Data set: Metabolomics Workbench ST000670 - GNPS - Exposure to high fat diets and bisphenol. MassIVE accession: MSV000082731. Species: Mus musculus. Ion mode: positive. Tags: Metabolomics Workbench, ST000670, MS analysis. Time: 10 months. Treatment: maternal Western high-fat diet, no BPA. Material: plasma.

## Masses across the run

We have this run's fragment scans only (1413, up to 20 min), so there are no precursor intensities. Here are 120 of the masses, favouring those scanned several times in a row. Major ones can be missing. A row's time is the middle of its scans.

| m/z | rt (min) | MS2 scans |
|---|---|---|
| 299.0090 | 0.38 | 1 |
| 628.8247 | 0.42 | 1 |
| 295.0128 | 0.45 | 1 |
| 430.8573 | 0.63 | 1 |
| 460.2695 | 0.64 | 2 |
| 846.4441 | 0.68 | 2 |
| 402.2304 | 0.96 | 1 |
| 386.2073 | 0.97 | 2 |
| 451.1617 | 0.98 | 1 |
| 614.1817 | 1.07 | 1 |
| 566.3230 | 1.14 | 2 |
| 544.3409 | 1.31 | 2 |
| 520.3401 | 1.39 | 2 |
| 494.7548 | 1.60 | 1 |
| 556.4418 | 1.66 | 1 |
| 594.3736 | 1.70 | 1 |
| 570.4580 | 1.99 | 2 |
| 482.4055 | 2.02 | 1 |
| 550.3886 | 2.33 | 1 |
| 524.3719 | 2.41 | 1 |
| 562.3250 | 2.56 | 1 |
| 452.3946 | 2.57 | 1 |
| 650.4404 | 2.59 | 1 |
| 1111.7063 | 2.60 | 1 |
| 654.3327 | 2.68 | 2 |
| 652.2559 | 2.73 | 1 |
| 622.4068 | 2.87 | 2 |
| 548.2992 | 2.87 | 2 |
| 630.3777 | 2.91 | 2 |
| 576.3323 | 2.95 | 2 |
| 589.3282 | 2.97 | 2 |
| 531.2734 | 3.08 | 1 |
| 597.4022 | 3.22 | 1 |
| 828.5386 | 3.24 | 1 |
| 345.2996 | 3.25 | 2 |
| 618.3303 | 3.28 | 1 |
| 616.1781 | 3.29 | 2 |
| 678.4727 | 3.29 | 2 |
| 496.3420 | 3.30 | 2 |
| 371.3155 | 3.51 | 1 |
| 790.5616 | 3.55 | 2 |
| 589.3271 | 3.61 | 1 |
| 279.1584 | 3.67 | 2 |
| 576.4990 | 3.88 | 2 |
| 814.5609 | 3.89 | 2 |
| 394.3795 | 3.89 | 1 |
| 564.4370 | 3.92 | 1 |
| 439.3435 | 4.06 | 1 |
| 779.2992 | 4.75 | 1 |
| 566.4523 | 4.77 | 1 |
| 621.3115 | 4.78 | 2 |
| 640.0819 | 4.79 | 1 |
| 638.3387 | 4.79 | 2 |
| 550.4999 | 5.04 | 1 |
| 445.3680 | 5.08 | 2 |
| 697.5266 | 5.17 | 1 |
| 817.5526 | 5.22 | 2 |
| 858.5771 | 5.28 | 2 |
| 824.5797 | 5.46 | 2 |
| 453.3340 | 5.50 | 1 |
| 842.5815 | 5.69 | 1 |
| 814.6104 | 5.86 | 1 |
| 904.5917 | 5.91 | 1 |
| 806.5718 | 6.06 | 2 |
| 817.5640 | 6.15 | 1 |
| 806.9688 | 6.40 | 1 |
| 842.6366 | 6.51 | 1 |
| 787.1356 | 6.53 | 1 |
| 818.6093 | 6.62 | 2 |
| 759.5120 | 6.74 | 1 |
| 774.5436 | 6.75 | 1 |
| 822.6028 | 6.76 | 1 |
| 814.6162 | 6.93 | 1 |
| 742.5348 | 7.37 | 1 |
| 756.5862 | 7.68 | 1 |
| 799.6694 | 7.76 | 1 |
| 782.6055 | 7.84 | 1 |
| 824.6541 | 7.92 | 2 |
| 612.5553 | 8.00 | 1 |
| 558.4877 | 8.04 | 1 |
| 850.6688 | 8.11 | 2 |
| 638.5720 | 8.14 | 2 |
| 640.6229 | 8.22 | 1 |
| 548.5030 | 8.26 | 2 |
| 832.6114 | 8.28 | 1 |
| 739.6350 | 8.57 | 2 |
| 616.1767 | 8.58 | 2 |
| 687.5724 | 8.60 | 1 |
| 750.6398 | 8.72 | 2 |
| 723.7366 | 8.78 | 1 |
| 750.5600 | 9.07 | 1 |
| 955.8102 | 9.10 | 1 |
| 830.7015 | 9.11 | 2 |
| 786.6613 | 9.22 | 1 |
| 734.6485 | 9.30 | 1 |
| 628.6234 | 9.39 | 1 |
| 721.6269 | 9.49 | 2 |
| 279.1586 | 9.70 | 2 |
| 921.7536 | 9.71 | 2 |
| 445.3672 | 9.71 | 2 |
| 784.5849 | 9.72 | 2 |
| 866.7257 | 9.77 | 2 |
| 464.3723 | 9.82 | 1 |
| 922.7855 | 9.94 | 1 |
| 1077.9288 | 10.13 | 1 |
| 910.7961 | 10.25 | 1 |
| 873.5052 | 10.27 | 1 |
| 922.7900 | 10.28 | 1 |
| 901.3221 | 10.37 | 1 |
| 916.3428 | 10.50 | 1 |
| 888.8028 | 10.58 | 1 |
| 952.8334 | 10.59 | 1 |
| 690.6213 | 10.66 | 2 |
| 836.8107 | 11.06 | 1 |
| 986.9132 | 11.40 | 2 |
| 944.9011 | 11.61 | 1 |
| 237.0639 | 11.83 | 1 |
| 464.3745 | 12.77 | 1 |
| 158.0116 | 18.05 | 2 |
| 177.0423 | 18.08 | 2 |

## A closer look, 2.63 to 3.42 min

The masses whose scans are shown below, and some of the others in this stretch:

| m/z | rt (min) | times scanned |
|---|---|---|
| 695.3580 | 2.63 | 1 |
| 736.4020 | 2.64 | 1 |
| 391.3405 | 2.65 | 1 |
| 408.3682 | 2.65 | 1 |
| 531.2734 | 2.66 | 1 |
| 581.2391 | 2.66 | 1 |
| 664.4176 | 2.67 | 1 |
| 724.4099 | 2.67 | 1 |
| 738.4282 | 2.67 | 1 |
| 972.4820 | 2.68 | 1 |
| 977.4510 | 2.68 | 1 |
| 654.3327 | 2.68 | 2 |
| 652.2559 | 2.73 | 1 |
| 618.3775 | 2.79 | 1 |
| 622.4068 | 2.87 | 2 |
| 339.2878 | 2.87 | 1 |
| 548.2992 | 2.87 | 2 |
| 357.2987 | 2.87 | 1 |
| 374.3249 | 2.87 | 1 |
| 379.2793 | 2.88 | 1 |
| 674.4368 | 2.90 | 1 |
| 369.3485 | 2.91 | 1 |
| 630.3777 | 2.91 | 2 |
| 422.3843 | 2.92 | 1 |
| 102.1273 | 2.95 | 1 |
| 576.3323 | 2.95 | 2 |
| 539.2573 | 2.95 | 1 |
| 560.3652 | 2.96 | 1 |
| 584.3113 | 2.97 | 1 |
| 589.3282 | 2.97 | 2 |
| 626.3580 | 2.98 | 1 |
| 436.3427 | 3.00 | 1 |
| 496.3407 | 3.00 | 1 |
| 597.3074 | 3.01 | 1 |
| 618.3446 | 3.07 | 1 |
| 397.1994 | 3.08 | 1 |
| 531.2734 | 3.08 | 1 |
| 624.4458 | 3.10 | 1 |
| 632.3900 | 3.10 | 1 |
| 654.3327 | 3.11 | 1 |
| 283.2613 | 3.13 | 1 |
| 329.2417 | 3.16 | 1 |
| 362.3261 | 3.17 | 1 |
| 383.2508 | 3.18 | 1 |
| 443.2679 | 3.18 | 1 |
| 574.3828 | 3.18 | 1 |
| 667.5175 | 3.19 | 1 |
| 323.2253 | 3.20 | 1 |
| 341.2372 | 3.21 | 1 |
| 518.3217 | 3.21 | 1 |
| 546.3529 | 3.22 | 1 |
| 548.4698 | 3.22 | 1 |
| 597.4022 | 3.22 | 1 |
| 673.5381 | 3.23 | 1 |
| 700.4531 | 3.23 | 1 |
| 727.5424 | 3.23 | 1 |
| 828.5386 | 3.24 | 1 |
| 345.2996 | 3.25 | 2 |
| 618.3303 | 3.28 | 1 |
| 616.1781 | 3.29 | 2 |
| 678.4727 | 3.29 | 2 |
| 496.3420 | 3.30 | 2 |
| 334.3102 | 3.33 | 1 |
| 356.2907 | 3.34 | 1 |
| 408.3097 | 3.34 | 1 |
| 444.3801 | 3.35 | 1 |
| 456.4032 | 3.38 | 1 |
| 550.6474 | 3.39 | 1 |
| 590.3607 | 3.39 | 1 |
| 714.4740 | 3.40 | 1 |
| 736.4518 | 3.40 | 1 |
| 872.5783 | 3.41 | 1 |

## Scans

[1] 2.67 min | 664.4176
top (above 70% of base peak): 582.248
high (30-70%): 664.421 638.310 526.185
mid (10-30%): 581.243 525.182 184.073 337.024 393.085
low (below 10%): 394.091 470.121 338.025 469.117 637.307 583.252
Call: Tentative composition C33H63NO10P+. This scan alone may not settle the call. Much of the strong signal is not assigned to this ion.

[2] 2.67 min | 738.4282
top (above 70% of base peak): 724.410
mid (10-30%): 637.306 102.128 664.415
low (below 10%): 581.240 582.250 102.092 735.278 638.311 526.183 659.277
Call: Low-mass fragments fit 102.128 C6H16N+. Formula candidates: C35H64NO15+ 0.23.

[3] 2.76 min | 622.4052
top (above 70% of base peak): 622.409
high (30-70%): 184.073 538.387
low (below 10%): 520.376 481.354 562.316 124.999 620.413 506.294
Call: Likely the lipid PC 23:1;O (C31H60NO9P, [M+H]+). Estimated probability 0.85.
Annotated peaks:
  m/z 622.409 C31H61NO9P+ precursor
  m/z 538.387 C27H57NO7P+ (C4H4O2 lost)
  m/z 520.376 C27H55NO6P+
  m/z 481.354 C28H49O6+
  m/z 184.073 C5H15NO4P+

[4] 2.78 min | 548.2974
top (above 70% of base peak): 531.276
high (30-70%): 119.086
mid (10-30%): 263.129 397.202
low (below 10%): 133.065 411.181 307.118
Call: C33H42NO6+; most likely C33H38O6 as [M+NH4]+. No structure assigned. Estimated probability 0.90.
Annotated peaks:
  m/z 531.276 C33H39O6+ (NH3 lost)
  m/z 411.181 C24H27O6+
  m/z 397.202 C24H29O5+
  m/z 263.129 C15H19O4+
  m/z 133.065 C9H9O+
  m/z 119.086 C9H11+

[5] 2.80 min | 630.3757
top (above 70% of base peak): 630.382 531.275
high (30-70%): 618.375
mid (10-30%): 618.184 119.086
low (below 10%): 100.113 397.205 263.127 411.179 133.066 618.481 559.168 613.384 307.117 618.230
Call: Low-mass fragments fit 119.086 C9H11+, 100.113 C6H14N+. Formula candidates: C32H57NO9P+ 0.14.

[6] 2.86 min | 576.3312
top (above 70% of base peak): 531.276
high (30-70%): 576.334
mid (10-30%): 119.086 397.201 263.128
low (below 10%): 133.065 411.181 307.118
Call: Mass differences fit C2H7N to 531.276. Low-mass fragments fit 119.086 C9H11+. Formula candidates: C28H51NO9P+ 0.18.

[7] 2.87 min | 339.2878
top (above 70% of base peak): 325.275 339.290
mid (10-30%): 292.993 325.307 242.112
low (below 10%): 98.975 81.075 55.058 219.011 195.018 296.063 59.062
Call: Formula candidates: C21H39O3+ 0.11.

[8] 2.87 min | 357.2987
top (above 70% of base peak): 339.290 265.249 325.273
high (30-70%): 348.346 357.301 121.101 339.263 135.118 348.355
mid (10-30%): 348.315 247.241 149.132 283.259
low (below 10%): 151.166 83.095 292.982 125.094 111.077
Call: C21H41O4+; most likely C21H40O4 as [M+H]+. No structure assigned. This scan alone may not settle the call. Estimated probability 0.73.
Annotated peaks:
  m/z 357.301 C21H41O4+ precursor
  m/z 339.290 C21H39O3+ (H2O lost)
  m/z 325.273 C20H37O3+ (CH4O lost)
  m/z 247.241 C18H31+
  m/z 149.132 C11H17+
  m/z 135.118 C10H15+
  m/z 121.101 C9H13+

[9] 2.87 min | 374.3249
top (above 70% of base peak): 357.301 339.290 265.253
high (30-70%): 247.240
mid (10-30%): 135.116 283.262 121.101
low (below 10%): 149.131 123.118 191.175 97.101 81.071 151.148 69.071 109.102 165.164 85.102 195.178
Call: Appears at about the same time as scan 8, and together they fit one molecule, C21H40O4, as [M+H]+ there and [M+NH4]+ here. Lipid MG 18:1 (C21H40O4, [M+NH4]+); chains and positions are not fixed. Estimated probability 0.90.
Annotated peaks:
  m/z 357.301 C21H41O4+ (NH3 lost)
  m/z 339.290 C21H39O3+ (H2O + NH3 lost)
  m/z 283.262 C18H35O2+ (C3H9NO2 lost)
  m/z 265.253 C18H33O+
  m/z 247.240 C18H31+
  m/z 165.164 C12H21+
  m/z 151.148 C11H19+
  m/z 149.131 C11H17+
  m/z 135.116 C10H15+
  m/z 123.118 C9H15+
  m/z 121.101 C9H13+
  m/z 109.102 C8H13+
  m/z 97.101 C7H13+
  m/z 85.102 C6H13+
  m/z 81.071 C6H9+
  m/z 69.071 C5H9+

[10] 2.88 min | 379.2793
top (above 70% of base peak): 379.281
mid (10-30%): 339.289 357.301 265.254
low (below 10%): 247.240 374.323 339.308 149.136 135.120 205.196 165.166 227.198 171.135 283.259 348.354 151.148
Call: Elutes with scan 9, and the two masses fit one molecule, C21H40O4, as [M+NH4]+ there and [M+Na]+ here. The ion is then C21H40NaO4+.
Annotated peaks:
  m/z 379.281 C21H40NaO4+ precursor
  m/z 265.254 C18H33O+
  m/z 205.196 C15H25+

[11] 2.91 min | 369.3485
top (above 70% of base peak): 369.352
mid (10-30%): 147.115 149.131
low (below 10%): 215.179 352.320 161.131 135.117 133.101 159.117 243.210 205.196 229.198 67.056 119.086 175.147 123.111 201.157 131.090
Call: Tentative composition C27H45+. This scan alone may not settle the call. Estimated probability 0.88.
Annotated peaks:
  m/z 369.352 C27H45+ precursor
  m/z 243.210 C18H27+
  m/z 215.179 C16H23+
  m/z 205.196 C15H25+
  m/z 175.147 C13H19+
  m/z 159.117 C12H15+
  m/z 149.131 C11H17+
  m/z 135.117 C10H15+
  m/z 133.101 C10H13+
  m/z 119.086 C9H11+

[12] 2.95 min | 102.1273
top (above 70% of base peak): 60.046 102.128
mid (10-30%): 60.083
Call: Tentative composition C6H16N+. Much of the strong signal is not assigned to this ion.

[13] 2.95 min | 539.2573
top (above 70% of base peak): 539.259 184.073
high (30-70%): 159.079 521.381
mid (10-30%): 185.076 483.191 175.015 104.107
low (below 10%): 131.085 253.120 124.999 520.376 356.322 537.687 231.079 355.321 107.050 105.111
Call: Mass differences fit C4H8 to 483.191. Low-mass fragments fit 104.107 C5H14NO+.

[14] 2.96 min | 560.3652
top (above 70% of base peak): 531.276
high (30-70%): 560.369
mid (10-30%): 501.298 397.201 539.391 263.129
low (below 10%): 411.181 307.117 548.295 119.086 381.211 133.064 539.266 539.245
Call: Tentative composition C27H56NNaO7P+. This scan alone may not settle the call. Much of the strong signal is not assigned to this ion.

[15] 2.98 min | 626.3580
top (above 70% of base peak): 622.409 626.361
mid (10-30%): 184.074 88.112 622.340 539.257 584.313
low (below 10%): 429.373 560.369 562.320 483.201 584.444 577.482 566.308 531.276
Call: Mass differences fit C3H6 to 584.313. Low-mass fragments fit 88.112 C5H14N+.

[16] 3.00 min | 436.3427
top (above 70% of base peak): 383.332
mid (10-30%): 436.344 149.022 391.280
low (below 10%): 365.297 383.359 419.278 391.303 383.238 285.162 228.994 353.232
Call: Composition C26H46NO4+; not identified further. This scan alone may not settle the call. Much of the strong signal is not assigned to this ion.

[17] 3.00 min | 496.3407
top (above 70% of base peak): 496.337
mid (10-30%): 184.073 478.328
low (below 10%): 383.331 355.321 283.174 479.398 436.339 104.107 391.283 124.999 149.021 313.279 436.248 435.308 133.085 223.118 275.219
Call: Composition C24H51NO7P+; not identified further. This scan alone may not settle the call. Estimated probability 0.92.
Annotated peaks:
  m/z 496.337 C24H51NO7P+ precursor
  m/z 478.328 C24H49NO6P+ (H2O lost)
  m/z 391.283 C24H39O4+
  m/z 355.321 C22H43O3+
  m/z 184.073 C5H15NO4P+
  m/z 124.999 C2H6O4P+
  m/z 104.107 C5H14NO+

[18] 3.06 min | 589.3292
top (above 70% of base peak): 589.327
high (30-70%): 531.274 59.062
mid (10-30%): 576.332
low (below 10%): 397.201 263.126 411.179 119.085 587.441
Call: Tentative composition C35H45N2O6+. Another ion of the same compound would help confirm this.

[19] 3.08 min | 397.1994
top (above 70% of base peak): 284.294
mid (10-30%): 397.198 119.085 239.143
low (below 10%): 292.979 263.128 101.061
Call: Composition C24H29O5+; not identified further. This scan alone may not settle the call. Much of the strong signal is not assigned to this ion.

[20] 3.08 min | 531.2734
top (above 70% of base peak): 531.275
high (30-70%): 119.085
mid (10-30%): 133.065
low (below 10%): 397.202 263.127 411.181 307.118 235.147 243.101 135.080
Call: Tentative composition C33H39O6+. Another ion of the same compound would help confirm this. Estimated probability 0.68.
Annotated peaks:
  m/z 531.275 C33H39O6+ precursor
  m/z 411.181 C24H27O6+
  m/z 397.202 C24H29O5+
  m/z 307.118 C16H19O6+
  m/z 263.127 C15H19O4+
  m/z 235.147 C18H19+
  m/z 133.065 C9H9O+
  m/z 119.085 C9H11+

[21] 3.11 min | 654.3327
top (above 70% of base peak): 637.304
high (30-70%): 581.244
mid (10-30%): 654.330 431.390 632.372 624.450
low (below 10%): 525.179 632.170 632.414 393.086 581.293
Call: [M+NH4]+ of C33H50O8P2; best candidate, uncertain: CC(C)(C)c1ccc(OP2(=O)OCC3(CO2)COP(=O)(Oc2ccc(C(C)(C)C)cc2C(C)(C)C)OC3)c(C(C)(C)C)c1. Estimated probability 0.60.
Chance of each structure for C33H50O8P2 [M+NH4]+:
  CC(C)(C)c1ccc(OP2(=O)OCC3(CO2)COP(=O)(Oc2ccc(C(C)(C)C)cc2C(C)(C)C)OC3)c(C(C)(C)C)c1: 60%
  none of these: 40%
Annotated peaks:
  m/z 654.330 C33H54NO8P2+ precursor
  m/z 637.304 C33H51O8P2+ (NH3 lost)
  m/z 581.244 C29H43O8P2+ (C4H11N lost)
  m/z 525.179 C25H35O8P2+
  m/z 431.390 C29H51O2+

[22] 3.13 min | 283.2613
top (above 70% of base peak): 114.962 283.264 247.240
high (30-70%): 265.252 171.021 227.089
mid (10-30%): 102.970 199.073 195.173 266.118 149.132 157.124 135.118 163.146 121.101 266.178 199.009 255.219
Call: Composition C18H35O2+; not identified further. This scan alone may not settle the call.

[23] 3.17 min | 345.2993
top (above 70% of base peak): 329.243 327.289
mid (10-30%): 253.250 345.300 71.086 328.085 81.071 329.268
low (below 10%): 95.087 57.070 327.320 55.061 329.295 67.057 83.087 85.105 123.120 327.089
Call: Composition C20H41O4+; not identified further. Estimated probability 1.00. Likely class: Glycerolipids.
Annotated peaks:
  m/z 345.300 C20H41O4+ precursor
  m/z 329.268 C19H37O4+ (CH4 lost)
  m/z 327.289 C20H39O3+ (H2O lost)
  m/z 253.250 C17H33O+ (C3H8O3 lost)
  m/z 95.087 C7H11+
  m/z 81.071 C6H9+
  m/z 71.086 C5H11+
  m/z 57.070 C4H9+

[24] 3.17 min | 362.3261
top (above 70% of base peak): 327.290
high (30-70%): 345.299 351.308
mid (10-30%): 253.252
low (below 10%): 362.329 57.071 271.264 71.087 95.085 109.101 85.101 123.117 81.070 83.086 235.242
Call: Likely the lipid MG 17:0 (C20H40O4, [M+NH4]+). Estimated probability 0.81.
Annotated peaks:
  m/z 362.329 C20H44NO4+ precursor
  m/z 345.299 C20H41O4+ (NH3 lost)
  m/z 327.290 C20H39O3+ (H2O + NH3 lost)
  m/z 271.264 C17H35O2+ (C3H9NO2 lost)
  m/z 253.252 C17H33O+
  m/z 71.087 C5H11+
  m/z 57.071 C4H9+

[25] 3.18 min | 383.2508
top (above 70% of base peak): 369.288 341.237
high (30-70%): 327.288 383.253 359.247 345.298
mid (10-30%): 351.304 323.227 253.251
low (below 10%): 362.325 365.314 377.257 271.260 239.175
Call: Mass differences fit C2H2O to 341.237, C2H4O2 to 323.227.

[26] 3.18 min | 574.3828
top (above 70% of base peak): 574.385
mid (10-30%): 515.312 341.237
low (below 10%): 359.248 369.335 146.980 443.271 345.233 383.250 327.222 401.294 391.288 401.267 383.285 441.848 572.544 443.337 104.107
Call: C28H58NNaO7P+; most likely C28H58NO7P as [M+Na]+. No structure assigned. Estimated probability 0.73. Likely class: Glycerophospholipids.
Chance of each structure for C28H58NO7P [M+Na]+:
  CC(C)CCCCCCCCCCCCCC(C)CC(=O)OCC(O)COP(=O)([O-])OCC[N+](C)(C)C: 6%
  none of these: 94%
Annotated peaks:
  m/z 574.385 C28H58NNaO7P+ precursor
  m/z 515.312 C25H49NaO7P+ (C3H9N lost)
  m/z 401.267 C18H42O7P+
  m/z 369.335 C23H45O3+

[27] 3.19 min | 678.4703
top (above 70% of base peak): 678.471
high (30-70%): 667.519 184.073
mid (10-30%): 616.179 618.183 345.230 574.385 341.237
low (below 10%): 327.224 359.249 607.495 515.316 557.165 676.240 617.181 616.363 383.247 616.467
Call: Tentative composition C35H69NO9P+. This scan alone may not settle the call.

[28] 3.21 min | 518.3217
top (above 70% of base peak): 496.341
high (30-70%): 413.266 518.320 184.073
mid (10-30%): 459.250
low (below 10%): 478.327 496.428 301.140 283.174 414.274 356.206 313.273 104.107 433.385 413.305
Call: Tentative composition C24H50NNaO7P+. Estimated probability 0.73. Likely class: Glycerophospholipids.
Annotated peaks:
  m/z 518.320 C24H50NNaO7P+ precursor
  m/z 459.250 C21H41NaO7P+ (C3H9N lost)
  m/z 301.140 C11H26O7P+

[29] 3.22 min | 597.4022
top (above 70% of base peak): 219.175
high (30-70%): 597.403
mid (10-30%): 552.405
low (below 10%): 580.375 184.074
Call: [M+NH4]+ of C34H49N3O5; best candidate, uncertain: Cn1c(=O)n(Cc2cc(C(C)(C)C)c(O)c(C(C)(C)C)c2)c(=O)n(Cc2cc(C(C)(C)C)c(O)c(C(C)(C)C)c2)c1=O. Another ion of the same compound would help confirm this. Estimated probability 0.69.
Annotated peaks:
  m/z 597.403 C34H53N4O5+ precursor
  m/z 580.375 C34H50N3O5+ (NH3 lost)
  m/z 219.175 C15H23O+

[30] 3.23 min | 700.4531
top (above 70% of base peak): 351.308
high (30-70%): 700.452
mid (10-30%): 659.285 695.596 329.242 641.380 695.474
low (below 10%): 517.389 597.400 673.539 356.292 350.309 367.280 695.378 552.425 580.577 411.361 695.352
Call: Tentatively the lipid PS O-29:1 (C35H68NO9P, [M+Na]+). Another ion of the same compound would help confirm this. Estimated probability 0.56.
Annotated peaks:
  m/z 700.452 C35H68NNaO9P+ precursor
  m/z 641.380 C32H59NaO9P+ (C3H9N lost)
  m/z 367.280 C20H40NaO4+
  m/z 351.308 C26H39+

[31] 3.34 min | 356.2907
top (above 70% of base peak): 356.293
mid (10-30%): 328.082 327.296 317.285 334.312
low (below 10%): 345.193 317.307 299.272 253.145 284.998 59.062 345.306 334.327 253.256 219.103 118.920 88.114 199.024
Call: Composition C22H39NNaO+; not identified further. Another ion of the same compound would help confirm this.

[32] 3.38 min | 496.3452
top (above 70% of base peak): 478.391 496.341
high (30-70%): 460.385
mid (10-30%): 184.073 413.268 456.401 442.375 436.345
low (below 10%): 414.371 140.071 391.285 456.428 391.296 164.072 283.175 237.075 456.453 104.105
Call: Tentative composition C24H51NO7P+. This scan alone may not settle the call. Much of the strong signal is not assigned to this ion.

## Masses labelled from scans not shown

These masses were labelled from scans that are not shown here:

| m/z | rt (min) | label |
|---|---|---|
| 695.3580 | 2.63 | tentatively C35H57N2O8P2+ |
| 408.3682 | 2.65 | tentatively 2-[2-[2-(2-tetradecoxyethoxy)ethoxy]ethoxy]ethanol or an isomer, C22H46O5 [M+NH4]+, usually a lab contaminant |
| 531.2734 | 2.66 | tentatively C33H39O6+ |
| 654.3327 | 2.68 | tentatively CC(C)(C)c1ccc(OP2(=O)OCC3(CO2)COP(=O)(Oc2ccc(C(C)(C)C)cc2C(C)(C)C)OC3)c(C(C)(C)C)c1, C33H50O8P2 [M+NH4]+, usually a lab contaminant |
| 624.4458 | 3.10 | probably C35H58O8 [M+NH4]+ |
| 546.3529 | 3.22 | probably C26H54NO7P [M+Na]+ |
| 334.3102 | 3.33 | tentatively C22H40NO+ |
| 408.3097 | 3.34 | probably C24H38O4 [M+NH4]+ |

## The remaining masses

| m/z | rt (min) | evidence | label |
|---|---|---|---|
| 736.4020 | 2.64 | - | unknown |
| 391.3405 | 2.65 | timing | probably [M+H]+ of the molecule that gives 408.3682 (C22H46O5), usually a lab contaminant |
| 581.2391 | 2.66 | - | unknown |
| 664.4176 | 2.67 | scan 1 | tentatively C33H63NO10P+ (the spectrum may be mixed) |
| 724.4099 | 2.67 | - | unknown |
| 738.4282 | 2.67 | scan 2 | unknown |
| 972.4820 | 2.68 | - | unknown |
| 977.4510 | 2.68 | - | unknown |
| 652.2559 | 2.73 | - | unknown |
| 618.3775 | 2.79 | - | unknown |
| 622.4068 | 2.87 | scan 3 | likely PC 23:1;O, C31H60NO9P [M+H]+ |
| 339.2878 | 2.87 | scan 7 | unknown |
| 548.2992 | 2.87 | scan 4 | probably C33H38O6 [M+NH4]+ |
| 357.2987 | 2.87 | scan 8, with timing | probably [M+H]+ of the molecule that gives 374.3249 (MG 18:1) |
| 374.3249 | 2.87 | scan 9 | MG 18:1, C21H40O4 [M+NH4]+ |
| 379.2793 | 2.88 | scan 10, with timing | probably [M+Na]+ of the molecule that gives 374.3249 (MG 18:1) |
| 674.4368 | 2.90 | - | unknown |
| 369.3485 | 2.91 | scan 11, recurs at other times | tentatively C27H45+ (perhaps background, or a peak's tail) |
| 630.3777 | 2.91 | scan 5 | unknown |
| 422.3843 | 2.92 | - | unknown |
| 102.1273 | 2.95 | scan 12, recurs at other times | tentatively C6H16N+ (the spectrum may be mixed) (perhaps background, or a peak's tail) |
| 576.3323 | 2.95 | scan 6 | unknown |
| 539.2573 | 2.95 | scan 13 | unknown |
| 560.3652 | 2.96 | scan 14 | tentatively C27H56NNaO7P+ (the spectrum may be mixed) |
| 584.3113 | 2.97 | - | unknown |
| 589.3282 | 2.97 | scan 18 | tentatively C35H45N2O6+ |
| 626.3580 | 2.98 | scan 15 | unknown |
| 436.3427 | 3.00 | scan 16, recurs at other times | probably C26H46NO4+ (the spectrum may be mixed) (perhaps background, or a peak's tail) |
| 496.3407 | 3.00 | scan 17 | probably C24H51NO7P+ |
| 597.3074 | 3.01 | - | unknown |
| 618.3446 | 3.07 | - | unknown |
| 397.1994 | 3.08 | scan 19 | probably C24H29O5+ (the spectrum may be mixed) |
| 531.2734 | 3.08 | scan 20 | tentatively C33H39O6+ |
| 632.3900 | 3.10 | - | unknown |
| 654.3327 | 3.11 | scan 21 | tentatively CC(C)(C)c1ccc(OP2(=O)OCC3(CO2)COP(=O)(Oc2ccc(C(C)(C)C)cc2C(C)(C)C)OC3)c(C(C)(C)C)c1, C33H50O8P2 [M+NH4]+, usually a lab contaminant |
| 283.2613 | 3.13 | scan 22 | probably C18H35O2+ |
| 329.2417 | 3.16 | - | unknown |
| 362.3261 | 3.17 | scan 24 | likely MG 17:0, C20H40O4 [M+NH4]+ |
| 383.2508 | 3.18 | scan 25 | unknown |
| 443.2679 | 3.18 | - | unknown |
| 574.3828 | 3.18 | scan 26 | probably C28H58NO7P [M+Na]+ |
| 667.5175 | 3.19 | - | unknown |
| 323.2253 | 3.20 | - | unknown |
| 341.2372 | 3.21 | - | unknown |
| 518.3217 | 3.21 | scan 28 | tentatively C24H50NNaO7P+ |
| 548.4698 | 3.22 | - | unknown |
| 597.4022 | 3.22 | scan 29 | tentatively Cn1c(=O)n(Cc2cc(C(C)(C)C)c(O)c(C(C)(C)C)c2)c(=O)n(Cc2cc(C(C)(C)C)c(O)c(C(C)(C)C)c2)c1=O, C34H49N3O5 [M+NH4]+, usually a lab contaminant |
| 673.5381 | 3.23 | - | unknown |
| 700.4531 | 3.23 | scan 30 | tentatively PS O-29:1, C35H68NO9P [M+Na]+ |
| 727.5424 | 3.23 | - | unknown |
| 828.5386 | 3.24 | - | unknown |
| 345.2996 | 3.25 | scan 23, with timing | probably [M+H]+ of the molecule that gives 362.3261 (likely MG 17:0) |
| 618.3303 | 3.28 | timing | probably [M+K]+ of the molecule that gives 597.4022 (C34H49N3O5), usually a lab contaminant |
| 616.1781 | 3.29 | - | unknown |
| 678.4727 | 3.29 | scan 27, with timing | probably [M+H]+ of the molecule that gives 700.4531 (tentatively PS O-29:1) |
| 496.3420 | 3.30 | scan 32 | tentatively C24H51NO7P+ (the spectrum may be mixed) |
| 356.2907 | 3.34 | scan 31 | probably C22H39NNaO+ |
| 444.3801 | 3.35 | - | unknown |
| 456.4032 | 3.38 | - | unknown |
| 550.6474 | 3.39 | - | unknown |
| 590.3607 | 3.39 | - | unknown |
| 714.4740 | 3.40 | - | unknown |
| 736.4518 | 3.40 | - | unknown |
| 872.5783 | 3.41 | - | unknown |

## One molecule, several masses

- At 2.65 min, 2 masses probably come from one molecule, tentatively 2-[2-[2-(2-tetradecoxyethoxy)ethoxy]ethoxy]ethanol or an isomer (C22H46O5), usually a lab contaminant: 408.3682 [M+NH4]+ and 391.3405 [M+H]+.
- At 2.87 min, 3 masses probably come from one molecule, MG 18:1 (C21H40O4): 374.3249 [M+NH4]+, 357.2987 [M+H]+ and 379.2793 [M+Na]+.
- At 3.17 min, 2 masses probably come from one molecule, likely MG 17:0 (C20H40O4): 362.3261 [M+NH4]+ and 345.2996 [M+H]+.
- At 3.22 min, 2 masses probably come from one molecule, tentatively Cn1c(=O)n(Cc2cc(C(C)(C)C)c(O)c(C(C)(C)C)c2)c(=O)n(Cc2cc(C(C)(C)C)c(O)c(C(C)(C)C)c2)c1=O (C34H49N3O5), usually a lab contaminant: 597.4022 [M+NH4]+ and 618.3303 [M+K]+.
- At 3.23 min, 2 masses probably come from one molecule, tentatively PS O-29:1 (C35H68NO9P): 700.4531 [M+Na]+ and 678.4727 [M+H]+.